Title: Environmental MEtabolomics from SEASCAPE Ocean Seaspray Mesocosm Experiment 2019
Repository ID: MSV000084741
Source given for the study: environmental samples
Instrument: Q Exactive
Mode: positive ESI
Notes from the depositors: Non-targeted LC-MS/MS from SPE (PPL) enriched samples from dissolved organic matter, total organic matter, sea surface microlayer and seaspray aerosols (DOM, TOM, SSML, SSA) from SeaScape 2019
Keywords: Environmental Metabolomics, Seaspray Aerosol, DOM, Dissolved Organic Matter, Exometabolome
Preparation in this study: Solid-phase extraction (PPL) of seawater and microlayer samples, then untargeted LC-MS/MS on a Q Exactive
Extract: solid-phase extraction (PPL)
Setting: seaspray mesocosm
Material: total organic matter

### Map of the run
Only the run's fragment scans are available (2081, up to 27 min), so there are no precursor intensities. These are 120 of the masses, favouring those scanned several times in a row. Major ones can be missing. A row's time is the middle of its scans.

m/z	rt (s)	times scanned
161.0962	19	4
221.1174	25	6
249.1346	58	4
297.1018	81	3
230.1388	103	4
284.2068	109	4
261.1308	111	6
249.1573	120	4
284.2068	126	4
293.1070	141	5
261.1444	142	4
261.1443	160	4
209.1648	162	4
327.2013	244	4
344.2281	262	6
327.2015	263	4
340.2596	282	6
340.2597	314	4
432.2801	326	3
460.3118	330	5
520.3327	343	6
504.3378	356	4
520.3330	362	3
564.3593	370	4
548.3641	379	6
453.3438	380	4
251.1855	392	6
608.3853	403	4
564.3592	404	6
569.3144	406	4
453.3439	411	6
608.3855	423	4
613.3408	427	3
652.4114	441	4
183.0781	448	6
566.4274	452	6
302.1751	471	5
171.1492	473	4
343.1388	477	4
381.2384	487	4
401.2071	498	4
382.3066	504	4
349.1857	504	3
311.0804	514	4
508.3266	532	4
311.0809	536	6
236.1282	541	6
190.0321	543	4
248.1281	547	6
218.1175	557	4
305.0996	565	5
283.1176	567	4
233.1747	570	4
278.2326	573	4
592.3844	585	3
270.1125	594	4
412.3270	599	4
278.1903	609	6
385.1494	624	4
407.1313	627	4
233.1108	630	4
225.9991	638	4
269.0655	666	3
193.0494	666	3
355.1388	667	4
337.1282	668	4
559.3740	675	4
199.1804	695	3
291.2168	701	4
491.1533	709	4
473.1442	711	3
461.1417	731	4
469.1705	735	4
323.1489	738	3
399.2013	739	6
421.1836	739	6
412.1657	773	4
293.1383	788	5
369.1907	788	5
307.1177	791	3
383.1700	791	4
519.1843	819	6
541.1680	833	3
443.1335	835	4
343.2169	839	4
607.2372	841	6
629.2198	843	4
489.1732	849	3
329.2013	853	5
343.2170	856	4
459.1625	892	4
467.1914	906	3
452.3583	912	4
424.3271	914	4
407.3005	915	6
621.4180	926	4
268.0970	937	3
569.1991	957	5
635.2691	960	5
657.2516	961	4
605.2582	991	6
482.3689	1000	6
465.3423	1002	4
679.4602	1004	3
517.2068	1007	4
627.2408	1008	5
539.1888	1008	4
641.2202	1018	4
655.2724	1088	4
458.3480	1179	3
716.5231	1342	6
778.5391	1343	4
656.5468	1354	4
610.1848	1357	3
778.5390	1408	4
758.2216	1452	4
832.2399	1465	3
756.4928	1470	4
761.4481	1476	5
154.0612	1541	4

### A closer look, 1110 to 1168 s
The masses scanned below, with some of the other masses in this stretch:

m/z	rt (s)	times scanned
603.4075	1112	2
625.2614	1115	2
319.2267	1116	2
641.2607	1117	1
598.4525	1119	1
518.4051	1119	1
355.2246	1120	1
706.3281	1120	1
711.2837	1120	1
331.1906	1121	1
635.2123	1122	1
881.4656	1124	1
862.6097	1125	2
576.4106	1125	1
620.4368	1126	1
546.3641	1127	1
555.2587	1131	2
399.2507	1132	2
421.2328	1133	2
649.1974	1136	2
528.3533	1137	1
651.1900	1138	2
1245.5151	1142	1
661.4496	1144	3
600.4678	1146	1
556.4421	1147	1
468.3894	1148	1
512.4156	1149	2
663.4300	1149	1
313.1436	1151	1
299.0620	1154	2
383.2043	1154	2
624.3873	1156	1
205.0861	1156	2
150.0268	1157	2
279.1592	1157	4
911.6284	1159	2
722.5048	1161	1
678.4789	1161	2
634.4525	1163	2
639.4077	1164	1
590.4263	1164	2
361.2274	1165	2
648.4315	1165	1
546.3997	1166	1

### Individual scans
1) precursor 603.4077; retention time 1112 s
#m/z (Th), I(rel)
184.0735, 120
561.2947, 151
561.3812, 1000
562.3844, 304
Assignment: Ion formula C30H60NaO10+; adduct and structure open. This ion alone may not settle the call.

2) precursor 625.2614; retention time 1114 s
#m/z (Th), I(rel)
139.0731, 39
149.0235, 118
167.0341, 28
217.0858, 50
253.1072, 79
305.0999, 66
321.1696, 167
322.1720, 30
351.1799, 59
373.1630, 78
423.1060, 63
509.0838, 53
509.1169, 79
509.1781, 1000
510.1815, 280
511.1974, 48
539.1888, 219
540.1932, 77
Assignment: C32H42NaO11+; most likely C32H42O11 as [M+Na]+. No structure assigned.
Peak formulas, by exact mass: 539.1888 C27H32NaO10+ loss of C5H10O; 511.1974 C28H31O9+; 509.1781 C26H30NaO9+; 423.1060 C21H20NaO8+; 373.1630 C19H26NaO6+; 351.1799 C19H27O6+; 321.1696 C18H25O5+; 305.0999 C14H18NaO6+; 253.1072 C13H17O5+; 217.0858 C13H13O3+; 149.0235 C8H5O3+

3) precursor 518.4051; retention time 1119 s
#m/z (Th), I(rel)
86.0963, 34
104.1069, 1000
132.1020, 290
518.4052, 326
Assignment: Ion formula C28H56NO7+; adduct and structure open.
Peak formulas, by exact mass: 518.4052 C28H56NO7+ (precursor); 132.1020 C6H14NO2+; 104.1069 C5H14NO+

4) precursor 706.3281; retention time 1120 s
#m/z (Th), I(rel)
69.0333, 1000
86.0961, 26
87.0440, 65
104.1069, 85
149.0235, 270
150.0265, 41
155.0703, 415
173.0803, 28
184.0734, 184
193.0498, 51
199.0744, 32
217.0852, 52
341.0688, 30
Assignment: C32H52NO16+; most likely C32H48O16 as [M+NH4]+. No structure assigned. This ion alone may not settle the call.
Peak formulas, by exact mass: 217.0852 C13H13O3+; 193.0498 C10H9O4+; 155.0703 C8H11O3+; 149.0235 C8H5O3+; 87.0440 C4H7O2+; 69.0333 C4H5O+

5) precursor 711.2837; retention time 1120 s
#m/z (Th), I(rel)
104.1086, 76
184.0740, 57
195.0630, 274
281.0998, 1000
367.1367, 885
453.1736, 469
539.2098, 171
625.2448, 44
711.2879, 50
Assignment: Elutes with scan 4, and the two masses fit one molecule, C32H48O16, as [M+NH4]+ there and [M+Na]+ here. That would make the ion C32H48NaO16+.
Peak formulas, by exact mass: 711.2879 C32H48NaO16+ (precursor); 625.2448 C28H42NaO14+ loss of C4H6O2; 539.2098 C24H36NaO12+; 453.1736 C20H30NaO10+; 367.1367 C16H24NaO8+; 281.0998 C12H18NaO6+; 195.0630 C8H12NaO4+

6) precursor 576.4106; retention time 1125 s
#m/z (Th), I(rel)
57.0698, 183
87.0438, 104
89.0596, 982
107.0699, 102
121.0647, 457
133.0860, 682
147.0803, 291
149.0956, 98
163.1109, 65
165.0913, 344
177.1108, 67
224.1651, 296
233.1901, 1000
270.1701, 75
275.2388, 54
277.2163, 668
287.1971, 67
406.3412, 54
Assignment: Ion formula C30H58NO9+; adduct and structure open.
Peak formulas, by exact mass: 277.2163 C18H29O2+; 270.1701 C14H24NO4+; 233.1901 C16H25O+; 224.1651 C13H22NO2+; 165.0913 C10H13O2+; 163.1109 C11H15O+; 149.0956 C10H13O+; 147.0803 C10H11O+; 133.0860 C6H13O3+; 121.0647 C8H9O+; 107.0699 C4H11O3+; 89.0596 C4H9O2+; 87.0438 C4H7O2+; 57.0698 C4H9+

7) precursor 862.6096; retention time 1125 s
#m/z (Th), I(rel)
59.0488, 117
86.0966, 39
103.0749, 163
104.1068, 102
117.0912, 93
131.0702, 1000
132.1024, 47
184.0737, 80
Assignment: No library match. No confident formula. Fragments with one fitting formula: 131.0702 C6H11O3+, 117.0912 C6H13O2+, 104.1068 C5H14NO+, 103.0749 C5H11O2+, 59.0488 C3H7O+.

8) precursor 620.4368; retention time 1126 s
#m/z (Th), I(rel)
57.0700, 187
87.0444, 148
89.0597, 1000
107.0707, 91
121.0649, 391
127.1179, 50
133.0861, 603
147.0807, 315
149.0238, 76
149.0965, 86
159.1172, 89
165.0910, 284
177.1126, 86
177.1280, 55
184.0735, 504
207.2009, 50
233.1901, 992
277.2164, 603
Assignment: Formula C32H58O10 ([M+NH4]+), rings plus double bonds: 4. No structure assigned.
Peak formulas, by exact mass: 277.2164 C18H29O2+; 233.1901 C16H25O+; 177.1280 C12H17O+; 177.1126 C8H17O4+; 165.0910 C10H13O2+; 159.1172 C12H15+; 149.0965 C10H13O+; 149.0238 C8H5O3+; 147.0807 C10H11O+; 133.0861 C6H13O3+; 121.0649 C8H9O+; 107.0707 C4H11O3+; 89.0597 C4H9O2+; 87.0444 C4H7O2+; 57.0700 C4H9+

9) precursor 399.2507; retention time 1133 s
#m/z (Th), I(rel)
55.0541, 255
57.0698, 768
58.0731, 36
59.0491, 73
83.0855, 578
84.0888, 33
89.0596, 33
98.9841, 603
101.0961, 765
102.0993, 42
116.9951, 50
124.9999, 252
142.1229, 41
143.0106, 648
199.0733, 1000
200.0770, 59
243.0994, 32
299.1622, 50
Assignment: [M+H]+ of Tri(butoxyethyl)phosphate (C18H39O7P); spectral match. CCCCOCCOP(=O)(OCCOCCCC)OCCOCCCC. (Organic acids and derivatives / Organic phosphoric acids and derivatives).
Peak formulas, by exact mass: 299.1622 C12H28O6P+; 243.0994 C8H20O6P+; 199.0733 C6H16O5P+; 143.0106 C2H8O5P+; 124.9999 C2H6O4P+; 101.0961 C6H13O+; 98.9841 H4O4P+; 89.0596 C4H9O2+; 83.0855 C6H11+; 59.0491 C3H7O+; 57.0698 C4H9+; 55.0541 C4H7+

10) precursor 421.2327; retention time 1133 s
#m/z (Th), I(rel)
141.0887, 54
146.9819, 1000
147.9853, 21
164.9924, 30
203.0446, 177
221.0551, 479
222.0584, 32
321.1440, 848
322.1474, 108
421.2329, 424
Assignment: Appears at about the same time as scan 9, and the two masses fit one molecule, C18H39O7P, as [M+H]+ there and [M+Na]+ here. So this ion is probably C18H39NaO7P+.
Candidates for C18H39O7P [M+Na]+, with the chance of each: Tri(butoxyethyl)phosphate, CCCCOCCOP(=O)(OCCOCCCC)OCCOCCCC (0.17); none of these (0.83)
Peak formulas, by exact mass: 421.2329 C18H39NaO7P+ (precursor); 321.1440 C12H27NaO6P+; 221.0551 C6H15NaO5P+; 203.0446 C6H13NaO4P+; 146.9819 C2H5NaO4P+; 141.0887 C6H14NaO2+

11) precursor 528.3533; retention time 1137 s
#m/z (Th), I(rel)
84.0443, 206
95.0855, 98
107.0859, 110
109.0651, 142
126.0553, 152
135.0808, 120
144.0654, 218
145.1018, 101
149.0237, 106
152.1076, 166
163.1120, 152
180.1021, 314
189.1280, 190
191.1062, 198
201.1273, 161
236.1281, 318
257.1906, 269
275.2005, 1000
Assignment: Ion formula probably C28H50NO8+.
Peak formulas, by exact mass: 275.2005 C18H27O2+; 257.1906 C18H25O+; 236.1281 C13H18NO3+; 201.1273 C14H17O+; 191.1062 C12H15O2+; 189.1280 C13H17O+; 180.1021 C10H14NO2+; 163.1120 C11H15O+; 152.1076 C9H14NO+; 149.0237 C8H5O3+; 145.1018 C11H13+; 144.0654 C6H10NO3+; 135.0808 C9H11O+; 126.0553 C6H8NO2+; 109.0651 C7H9O+; 107.0859 C8H11+; 95.0855 C7H11+; 84.0443 C4H6NO+

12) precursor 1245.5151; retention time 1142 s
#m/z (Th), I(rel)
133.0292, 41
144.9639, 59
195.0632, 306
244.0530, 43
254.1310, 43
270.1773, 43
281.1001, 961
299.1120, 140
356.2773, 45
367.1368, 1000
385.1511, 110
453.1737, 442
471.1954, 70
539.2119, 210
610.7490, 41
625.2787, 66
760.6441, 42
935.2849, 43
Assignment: C56H86NaO29+; most likely C56H86O29 as [M+Na]+. No structure assigned.
Candidates for C56H86O29 [M+Na]+, with the chance of each: CC(O)CC(=O)OC(C)CC(=O)OC(C)CC(=O)OC(C)CC(=O)OC(C)CC(=O)OC(C)CC(=O)OC(C)CC(=O)OC(C)CC(=O)OC(C)CC(=O)OC(C)CC(=O)OC(C)CC(=O)OC(C)CC(=O)OC(C)CC(=O)OC(C)CC(=O)O (in silico) (0.22); none of these (0.78)
Peak formulas, by exact mass: 471.1954 C33H27O3+; 453.1737 C20H30NaO10+; 367.1368 C16H24NaO8+; 299.1120 C14H19O7+; 281.1001 C12H18NaO6+; 195.0632 C8H12NaO4+; 133.0292 C8H5O2+

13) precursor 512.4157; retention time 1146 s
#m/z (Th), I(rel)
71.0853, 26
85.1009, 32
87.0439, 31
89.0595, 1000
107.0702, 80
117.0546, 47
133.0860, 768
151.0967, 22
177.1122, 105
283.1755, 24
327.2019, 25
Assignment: C26H58NO8+; most likely C26H54O8 as [M+NH4]+. No structure assigned. Likely class: Organooxygen compounds.
Candidates for C26H54O8 [M+NH4]+, with the chance of each: Dodecylheptaglycol, CCCCCCCCCCCCOCCOCCOCCOCCOCCOCCOCCO (0.32); CCCCCCCCCCC(C)OCCOCCOCCOCCOCCOCCOCCO (in silico) (0.04); none of these (0.64)
Peak formulas, by exact mass: 177.1122 C8H17O4+; 133.0860 C6H13O3+; 117.0546 C5H9O3+; 107.0702 C4H11O3+; 89.0595 C4H9O2+

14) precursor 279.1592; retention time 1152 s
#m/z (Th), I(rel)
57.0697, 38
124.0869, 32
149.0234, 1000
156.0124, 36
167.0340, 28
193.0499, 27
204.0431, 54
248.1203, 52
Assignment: C16H23O4+; most likely C16H22O4 as [M+H]+. No structure assigned. Likely class: Benzene and substituted derivatives. This scan alone may not settle the call.
Candidates for C16H22O4 [M+H]+, with the chance of each: Diisobutyl phthalate, CC(C)COC(=O)c1ccccc1C(=O)OCC(C)C (0.09); Dibutyl phthalate, CCCCOC(=O)c1ccccc1C(=O)OCCCC (0.08); Octyl hydrogen phthalate, CCCCCCCCOC(=O)c1ccccc1C(=O)O (0.07); none of these (0.76)
Peak formulas, by exact mass: 149.0234 C8H5O3+

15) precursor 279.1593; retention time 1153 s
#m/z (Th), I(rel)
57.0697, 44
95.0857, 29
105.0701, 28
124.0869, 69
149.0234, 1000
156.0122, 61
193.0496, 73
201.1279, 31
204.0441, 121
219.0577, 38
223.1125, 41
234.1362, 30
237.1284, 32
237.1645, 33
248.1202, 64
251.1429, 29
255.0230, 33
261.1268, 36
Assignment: C16H23O4+; most likely C16H22O4 as [M+H]+. No structure assigned. Likely class: Benzene and substituted derivatives.
Candidates for C16H22O4 [M+H]+, with the chance of each: Dibutyl phthalate, CCCCOC(=O)c1ccccc1C(=O)OCCCC (0.15); Diisobutyl phthalate, CC(C)COC(=O)c1ccccc1C(=O)OCC(C)C (0.10); Octyl hydrogen phthalate, CCCCCCCCOC(=O)c1ccccc1C(=O)O (0.07); none of these (0.68)
Peak formulas, by exact mass: 193.0496 C10H9O4+ loss of C6H14; 149.0234 C8H5O3+; 57.0697 C4H9+

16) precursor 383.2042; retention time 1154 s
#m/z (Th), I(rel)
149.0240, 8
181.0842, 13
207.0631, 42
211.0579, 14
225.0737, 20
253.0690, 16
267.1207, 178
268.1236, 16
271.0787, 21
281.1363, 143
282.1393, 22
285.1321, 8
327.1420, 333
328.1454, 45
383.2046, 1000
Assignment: [M+Na]+ of C18H32O7, probably Tributyl citrate, CCCCOC(=O)CC(O)(CC(=O)OCCCC)C(=O)OCCCC. Likely class: Carboxylic acids and derivatives.
Candidates for C18H32O7 [M+Na]+, with the chance of each: Tributyl citrate, CCCCOC(=O)CC(O)(CC(=O)OCCCC)C(=O)OCCCC (0.87); tris(2-methylpropyl) 2-hydroxypropane-1,2,3-tricarboxylate, CC(C)COC(=O)CC(O)(CC(=O)OCC(C)C)C(=O)OCC(C)C (0.06); none of these (0.07)
Peak formulas, by exact mass: 383.2046 C18H32NaO7+ (precursor); 327.1420 C14H24NaO7+ loss of C4H8; 281.1363 C13H22NaO5+; 271.0787 C10H16NaO7+; 267.1207 C12H20NaO5+; 253.0690 C10H14NaO6+; 225.0737 C9H14NaO5+; 211.0579 C8H12NaO5+; 207.0631 C9H12NaO4+

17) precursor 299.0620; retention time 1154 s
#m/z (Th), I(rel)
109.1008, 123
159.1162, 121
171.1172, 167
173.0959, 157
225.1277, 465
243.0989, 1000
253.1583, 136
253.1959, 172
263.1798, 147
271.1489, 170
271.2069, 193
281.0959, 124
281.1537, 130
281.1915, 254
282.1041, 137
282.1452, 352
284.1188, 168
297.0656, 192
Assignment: Ion formula probably C9H15O11+. Possibly formed in the source.

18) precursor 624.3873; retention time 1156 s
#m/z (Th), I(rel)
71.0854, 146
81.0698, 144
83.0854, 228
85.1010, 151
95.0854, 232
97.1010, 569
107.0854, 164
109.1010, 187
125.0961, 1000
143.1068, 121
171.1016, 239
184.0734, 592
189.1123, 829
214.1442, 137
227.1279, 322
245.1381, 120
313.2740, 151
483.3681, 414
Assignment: Ion formula C30H59NO10P+; adduct and structure open. Likely class: Glycerophospholipids.
Peak formulas, by exact mass: 483.3681 C28H51O6+; 313.2740 C19H37O3+; 245.1381 C12H21O5+; 227.1279 C12H19O4+; 214.1442 C11H20NO3+; 189.1123 C9H17O4+; 184.0734 C5H15NO4P+; 171.1016 C9H15O3+; 143.1068 C8H15O2+; 125.0961 C8H13O+; 109.1010 C8H13+; 107.0854 C8H11+; 97.1010 C7H13+; 95.0854 C7H11+; 85.1010 C6H13+; 83.0854 C6H11+; 81.0698 C6H9+; 71.0854 C5H11+

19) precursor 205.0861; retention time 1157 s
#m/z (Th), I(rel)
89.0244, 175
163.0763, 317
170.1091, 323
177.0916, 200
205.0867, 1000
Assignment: Ion formula C12H13O3+; adduct and structure open. This scan alone may not settle the call.
Peak formulas, by exact mass: 205.0867 C12H13O3+ (precursor); 177.0916 C11H13O2+ loss of CO; 163.0763 C10H11O2+ loss of C2H2O

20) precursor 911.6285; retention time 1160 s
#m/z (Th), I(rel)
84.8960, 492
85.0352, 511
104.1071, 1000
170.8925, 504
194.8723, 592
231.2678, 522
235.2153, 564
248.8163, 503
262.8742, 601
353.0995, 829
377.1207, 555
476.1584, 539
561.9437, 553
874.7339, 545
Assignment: Ion formula probably C45H92NaO16+. This ion alone may not settle the call.

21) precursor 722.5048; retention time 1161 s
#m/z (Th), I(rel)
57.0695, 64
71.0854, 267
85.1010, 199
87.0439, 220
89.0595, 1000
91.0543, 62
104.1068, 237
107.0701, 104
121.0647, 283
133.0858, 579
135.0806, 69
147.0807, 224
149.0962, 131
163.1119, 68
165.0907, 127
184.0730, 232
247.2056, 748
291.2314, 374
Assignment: Ion formula C37H72NO12+; adduct and structure open. Likely class: Phenol ethers.
Peak formulas, by exact mass: 291.2314 C19H31O2+; 247.2056 C17H27O+; 165.0907 C10H13O2+; 163.1119 C11H15O+; 149.0962 C10H13O+; 147.0807 C10H11O+; 135.0806 C9H11O+; 133.0858 C6H13O3+; 121.0647 C8H9O+; 107.0701 C4H11O3+; 91.0543 C7H7+; 89.0595 C4H9O2+; 87.0439 C4H7O2+; 85.1010 C6H13+; 71.0854 C5H11+; 57.0695 C4H9+

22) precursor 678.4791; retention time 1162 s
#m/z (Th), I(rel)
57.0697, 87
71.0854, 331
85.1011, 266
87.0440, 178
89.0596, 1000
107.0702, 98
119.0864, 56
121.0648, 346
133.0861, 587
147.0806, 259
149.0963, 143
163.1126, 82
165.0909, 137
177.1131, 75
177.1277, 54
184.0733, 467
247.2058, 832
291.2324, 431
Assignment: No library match. No confident formula. Fragments with one fitting formula: 165.0909 C10H13O2+, 149.0963 C10H13O+, 133.0861 C6H13O3+, 121.0648 C8H9O+, 107.0702 C4H11O3+, 89.0596 C4H9O2+, 87.0440 C4H7O2+, 85.1011 C6H13+, 71.0854 C5H11+, 57.0697 C4H9+. Commonly read as 133.0861 (polyethylene glycol unit), 89.0596 (polyethylene glycol unit), though other structures fit.

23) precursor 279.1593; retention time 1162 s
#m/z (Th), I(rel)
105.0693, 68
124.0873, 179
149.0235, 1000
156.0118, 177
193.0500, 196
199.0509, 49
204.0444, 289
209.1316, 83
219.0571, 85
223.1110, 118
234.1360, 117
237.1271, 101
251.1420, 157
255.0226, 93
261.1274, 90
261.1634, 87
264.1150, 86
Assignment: C16H23O4+; most likely C16H22O4 as [M+H]+. No structure assigned. Likely class: Benzene and substituted derivatives.
Peak formulas, by exact mass: 193.0500 C10H9O4+ loss of C6H14; 149.0235 C8H5O3+; 105.0693 C8H9+

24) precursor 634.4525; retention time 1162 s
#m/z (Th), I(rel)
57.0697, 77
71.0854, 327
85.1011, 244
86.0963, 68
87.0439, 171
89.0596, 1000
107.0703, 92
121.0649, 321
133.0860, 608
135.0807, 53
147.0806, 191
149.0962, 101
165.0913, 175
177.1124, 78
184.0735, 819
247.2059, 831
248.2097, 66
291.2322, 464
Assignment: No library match. No confident formula. Fragments with one fitting formula: 165.0913 C10H13O2+, 149.0962 C10H13O+, 135.0807 C9H11O+, 133.0860 C6H13O3+, 121.0649 C8H9O+, 107.0703 C4H11O3+, 89.0596 C4H9O2+, 87.0439 C4H7O2+, 86.0963 C5H12N+, 85.1011 C6H13+, 71.0854 C5H11+, 57.0697 C4H9+. Commonly read as 133.0860 (polyethylene glycol unit), 89.0596 (polyethylene glycol unit), though other structures fit.

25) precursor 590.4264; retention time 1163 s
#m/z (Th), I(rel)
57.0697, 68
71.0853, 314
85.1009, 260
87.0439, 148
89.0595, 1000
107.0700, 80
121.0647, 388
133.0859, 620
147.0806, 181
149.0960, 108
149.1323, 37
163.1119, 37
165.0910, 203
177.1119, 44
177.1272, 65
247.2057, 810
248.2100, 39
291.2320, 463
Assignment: Tentatively CCCCCCCCCc1ccc(OCCOCCOCCOCCOCCOCCOCCOCCO)cc1 or a related isomer (C31H56O9, [M+NH4]+). Likely class: Phenol ethers.
Candidates for C31H56O9 [M+NH4]+, with the chance of each: CCCCCCCCCc1ccc(OCCOCCOCCOCCOCCOCCOCCOCCO)cc1 (0.30); CCCCCCC(C)(C)c1ccc(OCCOCCOCCOCCOCCOCCOCCOCCO)cc1 (0.20); none of these (0.50)
Peak formulas, by exact mass: 291.2320 C19H31O2+; 247.2057 C17H27O+; 177.1272 C12H17O+; 165.0910 C10H13O2+; 149.0960 C10H13O+; 147.0806 C10H11O+; 121.0647 C8H9O+; 107.0700 C4H11O3+; 87.0439 C4H7O2+; 85.1009 C6H13+; 71.0853 C5H11+; 57.0697 C4H9+

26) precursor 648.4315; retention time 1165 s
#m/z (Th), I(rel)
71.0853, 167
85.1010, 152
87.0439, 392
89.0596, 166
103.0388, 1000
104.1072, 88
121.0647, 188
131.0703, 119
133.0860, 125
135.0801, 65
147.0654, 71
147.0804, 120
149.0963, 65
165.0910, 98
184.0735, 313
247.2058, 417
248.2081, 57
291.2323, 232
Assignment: The ion is best explained as C33H62NO11+.
Peak formulas, by exact mass: 291.2323 C19H31O2+; 247.2058 C17H27O+; 165.0910 C10H13O2+; 149.0963 C10H13O+; 147.0804 C10H11O+; 147.0654 C6H11O4+; 135.0801 C9H11O+; 133.0860 C6H13O3+; 131.0703 C6H11O3+; 121.0647 C8H9O+; 103.0388 C4H7O3+; 89.0596 C4H9O2+; 87.0439 C4H7O2+; 85.1010 C6H13+; 71.0853 C5H11+

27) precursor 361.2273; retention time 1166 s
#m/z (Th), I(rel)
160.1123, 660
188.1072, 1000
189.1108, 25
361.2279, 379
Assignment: C24H29N2O+; most likely C24H28N2O as [M+H]+. No structure assigned.
Candidates for C24H28N2O [M+H]+, with the chance of each: CN1C(=CC2C(=O)C(C)(C)c3ccccc3N2C)C(C)(C)c2ccccc21 (0.26); CN1C2=CC3(OC2C(C)(C)c2ccccc21)N(C)c1ccccc1C3(C)C (0.11); CN(C)c1ccc(C=C2CCCC(=Cc3ccc(N(C)C)cc3)C2=O)cc1 (0.05); none of these (0.58)
Peak formulas, by exact mass: 361.2279 C24H29N2O+ (precursor); 188.1072 C12H14NO+; 160.1123 C11H14N+

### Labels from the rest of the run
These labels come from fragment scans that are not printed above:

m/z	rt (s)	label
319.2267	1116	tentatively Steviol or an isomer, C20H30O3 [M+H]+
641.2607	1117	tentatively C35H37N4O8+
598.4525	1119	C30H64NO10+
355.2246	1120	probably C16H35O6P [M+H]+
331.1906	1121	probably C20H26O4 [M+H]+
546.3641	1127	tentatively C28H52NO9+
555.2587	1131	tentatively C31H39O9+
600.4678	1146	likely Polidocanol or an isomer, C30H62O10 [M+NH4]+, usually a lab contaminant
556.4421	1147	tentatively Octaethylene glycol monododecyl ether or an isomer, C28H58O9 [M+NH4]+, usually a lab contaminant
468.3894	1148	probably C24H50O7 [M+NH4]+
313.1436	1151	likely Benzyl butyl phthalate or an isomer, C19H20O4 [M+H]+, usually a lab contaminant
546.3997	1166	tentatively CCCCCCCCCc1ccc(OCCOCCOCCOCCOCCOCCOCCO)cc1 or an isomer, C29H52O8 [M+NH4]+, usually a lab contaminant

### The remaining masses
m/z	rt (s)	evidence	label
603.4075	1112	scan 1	probably C30H60NaO10+
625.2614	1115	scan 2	probably C32H42O11 [M+Na]+
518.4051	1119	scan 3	C28H56NO7+
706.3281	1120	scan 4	probably C32H48O16 [M+NH4]+
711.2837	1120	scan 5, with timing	probably [M+Na]+ of the molecule that gives 706.3281 (C32H48O16)
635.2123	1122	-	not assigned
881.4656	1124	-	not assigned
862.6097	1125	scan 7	not assigned
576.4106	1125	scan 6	C30H58NO9+
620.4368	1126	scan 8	probably C32H58O10 [M+NH4]+
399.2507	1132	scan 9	putatively Tri(butoxyethyl)phosphate, C18H39O7P [M+H]+, usually a lab contaminant
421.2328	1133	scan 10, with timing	probably [M+Na]+ of the molecule that gives 399.2507 (putatively Tri(butoxyethyl)phosphate), usually a lab contaminant
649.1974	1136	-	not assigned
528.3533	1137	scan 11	tentatively C28H50NO8+
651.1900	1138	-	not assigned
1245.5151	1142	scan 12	probably C56H86O29 [M+Na]+
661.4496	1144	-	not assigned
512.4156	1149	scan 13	probably C26H54O8 [M+NH4]+
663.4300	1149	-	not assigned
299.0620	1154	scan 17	tentatively C9H15O11+
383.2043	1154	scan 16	likely Tributyl citrate, C18H32O7 [M+Na]+, usually a lab contaminant
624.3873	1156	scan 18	C30H59NO10P+
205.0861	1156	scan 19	probably C12H13O3+
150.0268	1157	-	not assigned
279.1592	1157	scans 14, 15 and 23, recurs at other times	probably C16H22O4 [M+H]+ (perhaps background, or a peak's tail)
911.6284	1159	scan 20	tentatively C45H92NaO16+
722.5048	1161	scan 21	C37H72NO12+, in a PEG-type series, so probably a contaminant
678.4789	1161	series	likely a PEG-type polymer or detergent, one of a series 44.026 Da apart in neutral mass
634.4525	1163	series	likely a PEG-type polymer or detergent, one of a series 44.026 Da apart in neutral mass
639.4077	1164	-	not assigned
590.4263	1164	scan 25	tentatively CCCCCCCCCc1ccc(OCCOCCOCCOCCOCCOCCOCCOCCO)cc1 or an isomer, C31H56O9 [M+NH4]+, usually a lab contaminant
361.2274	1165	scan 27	probably C24H28N2O [M+H]+
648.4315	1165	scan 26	C33H62NO11+

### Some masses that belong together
- At 1120 s, 2 masses probably come from one molecule, C32H48O16: 706.3281 [M+NH4]+ and 711.2837 [M+Na]+.
- At 1132 s, 2 masses probably come from one molecule, putatively Tri(butoxyethyl)phosphate (C18H39O7P), usually a lab contaminant: 399.2507 [M+H]+ and 421.2328 [M+Na]+.